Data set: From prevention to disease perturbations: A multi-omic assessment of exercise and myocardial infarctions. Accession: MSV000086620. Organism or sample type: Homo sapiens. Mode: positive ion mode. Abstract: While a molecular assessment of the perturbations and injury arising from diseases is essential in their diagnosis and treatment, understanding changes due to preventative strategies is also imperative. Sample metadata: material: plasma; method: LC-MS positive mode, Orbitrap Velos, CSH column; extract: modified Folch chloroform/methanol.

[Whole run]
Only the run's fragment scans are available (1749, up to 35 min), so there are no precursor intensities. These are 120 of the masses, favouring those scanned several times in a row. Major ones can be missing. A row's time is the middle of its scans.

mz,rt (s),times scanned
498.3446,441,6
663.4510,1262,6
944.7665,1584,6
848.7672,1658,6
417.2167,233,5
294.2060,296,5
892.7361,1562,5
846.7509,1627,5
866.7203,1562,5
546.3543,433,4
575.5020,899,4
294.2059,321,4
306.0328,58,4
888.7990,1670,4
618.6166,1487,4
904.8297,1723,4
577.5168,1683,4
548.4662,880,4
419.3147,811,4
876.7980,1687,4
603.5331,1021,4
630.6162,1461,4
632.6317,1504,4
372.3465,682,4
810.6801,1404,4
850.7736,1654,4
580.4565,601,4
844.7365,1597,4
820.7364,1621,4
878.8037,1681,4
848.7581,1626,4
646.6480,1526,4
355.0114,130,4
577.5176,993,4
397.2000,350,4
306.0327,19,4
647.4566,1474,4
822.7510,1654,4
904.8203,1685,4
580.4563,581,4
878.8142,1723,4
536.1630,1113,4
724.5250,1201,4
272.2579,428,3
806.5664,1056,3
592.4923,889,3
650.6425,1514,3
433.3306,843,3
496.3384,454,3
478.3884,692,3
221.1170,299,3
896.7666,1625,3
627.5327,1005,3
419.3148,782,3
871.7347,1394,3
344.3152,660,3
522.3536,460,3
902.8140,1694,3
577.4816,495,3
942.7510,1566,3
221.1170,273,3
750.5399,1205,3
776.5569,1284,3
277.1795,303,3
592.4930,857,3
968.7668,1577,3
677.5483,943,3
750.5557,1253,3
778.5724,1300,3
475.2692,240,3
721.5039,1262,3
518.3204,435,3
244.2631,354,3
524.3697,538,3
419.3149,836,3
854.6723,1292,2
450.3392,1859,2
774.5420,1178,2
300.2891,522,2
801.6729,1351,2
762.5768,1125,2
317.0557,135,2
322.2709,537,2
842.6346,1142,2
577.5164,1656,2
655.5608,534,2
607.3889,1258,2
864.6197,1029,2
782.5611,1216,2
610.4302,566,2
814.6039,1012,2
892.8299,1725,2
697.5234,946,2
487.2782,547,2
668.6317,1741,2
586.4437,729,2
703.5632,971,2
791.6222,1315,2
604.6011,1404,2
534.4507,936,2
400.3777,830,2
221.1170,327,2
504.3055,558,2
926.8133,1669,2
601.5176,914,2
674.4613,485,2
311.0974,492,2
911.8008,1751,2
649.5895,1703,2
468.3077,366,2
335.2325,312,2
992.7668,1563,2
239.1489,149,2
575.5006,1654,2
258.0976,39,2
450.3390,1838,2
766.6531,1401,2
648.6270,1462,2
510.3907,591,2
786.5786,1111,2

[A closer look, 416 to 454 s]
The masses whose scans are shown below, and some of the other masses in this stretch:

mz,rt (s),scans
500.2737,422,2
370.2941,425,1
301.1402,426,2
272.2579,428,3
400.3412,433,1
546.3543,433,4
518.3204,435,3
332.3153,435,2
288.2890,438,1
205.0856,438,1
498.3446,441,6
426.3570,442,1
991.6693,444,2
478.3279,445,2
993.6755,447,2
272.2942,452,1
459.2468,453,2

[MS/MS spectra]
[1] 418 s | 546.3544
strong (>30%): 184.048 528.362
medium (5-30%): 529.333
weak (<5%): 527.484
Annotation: Tentative composition C28H53NO7P+. This scan alone may not settle the call.

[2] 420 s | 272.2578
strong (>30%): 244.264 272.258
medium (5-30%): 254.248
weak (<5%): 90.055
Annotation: Ion C16H34NO2+, likely [M+H]+ of C16H33NO2; structure open.
Assigned peaks:
  m/z 272.258 C16H34NO2+ (precursor)
  m/z 254.248 C16H32NO+ (loss of H2O)
  m/z 244.264 C15H34NO+ (loss of CO)
  m/z 90.055 C3H8NO2+ (loss of C13H26)

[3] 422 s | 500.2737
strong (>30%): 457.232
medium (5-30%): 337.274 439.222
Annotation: A weak lead: LPE 18:2, C23H44NO7P, [M+Na]+.
Assigned peaks:
  m/z 457.232 C21H39NaO7P+ (loss of C2H5N)
  m/z 439.222 C21H37NaO6P+ (loss of C2H7NO)
  m/z 337.274 C21H37O3+ (loss of C2H7NNaO4P)

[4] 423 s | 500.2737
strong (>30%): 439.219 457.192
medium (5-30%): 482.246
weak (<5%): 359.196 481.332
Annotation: The ion is C23H44NNaO7P+. This scan alone may not settle the call.

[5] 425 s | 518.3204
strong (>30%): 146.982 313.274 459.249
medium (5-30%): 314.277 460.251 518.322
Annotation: A weak lead: LPC 16:0, C24H50NO7P, [M+Na]+.
Assigned peaks:
  m/z 518.322 C24H50NNaO7P+ (precursor)
  m/z 459.249 C21H41NaO7P+ (loss of C3H9N)
  m/z 313.274 C19H37O3+
  m/z 146.982 C2H5NaO4P+

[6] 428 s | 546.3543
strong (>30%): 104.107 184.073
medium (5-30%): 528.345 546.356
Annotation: lysophosphatidylcholine; LPC 20:3; C28H52NO7P; [M+H]+.
Assigned peaks:
  m/z 546.356 C28H53NO7P+ (precursor)
  m/z 528.345 C28H51NO6P+ (loss of H2O)
  m/z 184.073 C5H15NO4P+
  m/z 104.107 C5H14NO+

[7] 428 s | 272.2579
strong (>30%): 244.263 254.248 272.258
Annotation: Ion C16H34NO2+, likely [M+H]+ of C16H33NO2; structure open.
Assigned peaks:
  m/z 272.258 C16H34NO2+ (precursor)
  m/z 254.248 C16H32NO+ (loss of H2O)
  m/z 244.263 C15H34NO+ (loss of CO)

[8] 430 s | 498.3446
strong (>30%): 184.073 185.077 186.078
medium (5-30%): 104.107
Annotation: Tentative composition C24H51NO7P+. What was isolated is the M+2 isotope of that ion.

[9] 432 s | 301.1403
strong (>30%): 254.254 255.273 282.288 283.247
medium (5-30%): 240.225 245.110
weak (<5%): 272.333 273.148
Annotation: Tentative composition C16H22NaO4+. This scan alone may not settle the call.

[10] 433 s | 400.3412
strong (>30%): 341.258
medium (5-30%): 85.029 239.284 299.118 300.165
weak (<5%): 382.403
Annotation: The ion is C23H46NO4+. This scan alone may not settle the call.

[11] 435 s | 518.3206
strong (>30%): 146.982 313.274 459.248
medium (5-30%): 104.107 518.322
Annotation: A weak lead: LPC 16:0, C24H50NO7P, [M+Na]+.
Assigned peaks:
  m/z 518.322 C24H50NNaO7P+ (precursor)
  m/z 459.248 C21H41NaO7P+ (loss of C3H9N)
  m/z 313.274 C19H37O3+
  m/z 146.982 C2H5NaO4P+
  m/z 104.107 C5H14NO+

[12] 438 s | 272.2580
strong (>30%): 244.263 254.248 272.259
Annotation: Ion C16H34NO2+, likely [M+H]+ of C16H33NO2; structure open.
Assigned peaks:
  m/z 272.259 C16H34NO2+ (precursor)
  m/z 254.248 C16H32NO+ (loss of H2O)
  m/z 244.263 C15H34NO+ (loss of CO)

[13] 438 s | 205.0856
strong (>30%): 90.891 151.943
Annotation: Tentative composition C12H13O3+. This scan alone may not settle the call.

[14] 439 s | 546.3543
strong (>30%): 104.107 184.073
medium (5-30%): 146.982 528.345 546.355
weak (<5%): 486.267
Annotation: Probably LPC 20:3, C28H52NO7P, as [M+H]+.
Assigned peaks:
  m/z 546.355 C28H53NO7P+ (precursor)
  m/z 528.345 C28H51NO6P+ (loss of H2O)
  m/z 184.073 C5H15NO4P+
  m/z 104.107 C5H14NO+

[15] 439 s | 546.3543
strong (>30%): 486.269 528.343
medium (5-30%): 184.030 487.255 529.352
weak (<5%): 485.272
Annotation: A weak lead: LPC 20:3, C28H52NO7P, [M+H]+. This scan alone may not settle the call.
Assigned peaks:
  m/z 529.352 C28H52NO6P+•
  m/z 528.343 C28H51NO6P+ (loss of H2O)

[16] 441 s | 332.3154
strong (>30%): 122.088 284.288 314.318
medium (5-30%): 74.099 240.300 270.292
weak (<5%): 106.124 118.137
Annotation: Tentative composition C19H42NO3+. This scan alone may not settle the call.

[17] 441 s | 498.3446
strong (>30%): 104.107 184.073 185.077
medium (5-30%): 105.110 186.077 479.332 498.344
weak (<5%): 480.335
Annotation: The ion is C24H51NO7P+. Class: Glycerophospholipids. What was isolated is the M+2 isotope of that ion.

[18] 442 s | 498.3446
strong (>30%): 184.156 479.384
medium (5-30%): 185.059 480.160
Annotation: Tentative composition C24H51NO7P+. What was isolated is the M+2 isotope of that ion.

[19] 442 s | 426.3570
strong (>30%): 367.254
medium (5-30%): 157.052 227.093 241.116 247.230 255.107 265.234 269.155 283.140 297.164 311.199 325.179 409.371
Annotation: The ion is C25H48NO4+. This scan alone may not settle the call. Much of the strong signal is not assigned to this ion.

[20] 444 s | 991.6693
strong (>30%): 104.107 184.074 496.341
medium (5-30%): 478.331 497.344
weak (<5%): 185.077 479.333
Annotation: The ion is C48H101N2O14P2+. Class: Glycerophospholipids.
Assigned peaks:
  m/z 478.331 C31H44NO3+
  m/z 184.074 C5H15NO4P+
  m/z 104.107 C5H14NO+

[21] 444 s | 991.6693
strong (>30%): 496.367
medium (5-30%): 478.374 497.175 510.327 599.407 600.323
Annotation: The ion is C48H101N2O14P2+. This scan alone may not settle the call.
Assigned peaks:
  m/z 496.367 C25H56NO4P2+

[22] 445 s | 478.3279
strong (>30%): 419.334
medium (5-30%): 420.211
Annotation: The ion is C24H49NO6P+.

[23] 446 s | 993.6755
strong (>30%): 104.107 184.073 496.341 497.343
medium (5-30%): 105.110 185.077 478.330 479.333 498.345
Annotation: Tentative composition C48H101N2O14P2+. What was isolated is the M+2 isotope of that ion.

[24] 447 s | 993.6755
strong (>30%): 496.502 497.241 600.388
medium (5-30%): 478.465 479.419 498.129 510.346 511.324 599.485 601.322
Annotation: Tentative composition C48H101N2O14P2+. What was isolated is the M+2 isotope of that ion.

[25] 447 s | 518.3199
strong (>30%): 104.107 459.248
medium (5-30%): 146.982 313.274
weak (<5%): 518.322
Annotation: Probably LPC 16:0, C24H50NO7P, as [M+Na]+.
Assigned peaks:
  m/z 518.322 C24H50NNaO7P+ (precursor)
  m/z 459.248 C21H41NaO7P+ (loss of C3H9N)
  m/z 313.274 C19H37O3+
  m/z 146.982 C2H5NaO4P+
  m/z 104.107 C5H14NO+

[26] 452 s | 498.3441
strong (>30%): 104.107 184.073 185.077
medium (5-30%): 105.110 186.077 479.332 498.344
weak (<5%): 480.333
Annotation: Tentative composition C24H51NO7P+. What was isolated is the M+2 isotope of that ion.

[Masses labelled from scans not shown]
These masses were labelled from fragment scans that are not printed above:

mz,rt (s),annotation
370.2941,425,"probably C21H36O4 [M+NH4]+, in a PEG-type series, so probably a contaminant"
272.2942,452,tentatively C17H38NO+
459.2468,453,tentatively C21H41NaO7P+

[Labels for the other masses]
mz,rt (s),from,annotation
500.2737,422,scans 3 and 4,"tentatively LPE 18:2, C23H44NO7P [M+Na]+"
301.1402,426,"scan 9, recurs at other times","tentatively C16H22NaO4+ (perhaps background, or a peak's tail)"
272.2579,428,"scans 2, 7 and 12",probably C16H33NO2 [M+H]+
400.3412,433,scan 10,probably C23H46NO4+
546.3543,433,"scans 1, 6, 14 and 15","LPC 20:3, C28H52NO7P [M+H]+"
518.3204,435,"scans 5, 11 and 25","likely LPC 16:0, C24H50NO7P [M+Na]+"
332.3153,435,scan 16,tentatively C19H42NO3+
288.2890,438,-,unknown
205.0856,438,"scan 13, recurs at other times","tentatively C12H13O3+ (perhaps background, or a peak's tail)"
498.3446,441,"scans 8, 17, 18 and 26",perhaps an isotope peak of C24H51NO7P+
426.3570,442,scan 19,probably C25H48NO4+ (the spectrum may be mixed)
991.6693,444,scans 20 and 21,C48H101N2O14P2+
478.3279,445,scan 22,probably C24H49NO6P+
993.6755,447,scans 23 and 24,perhaps an isotope peak of C48H101N2O14P2+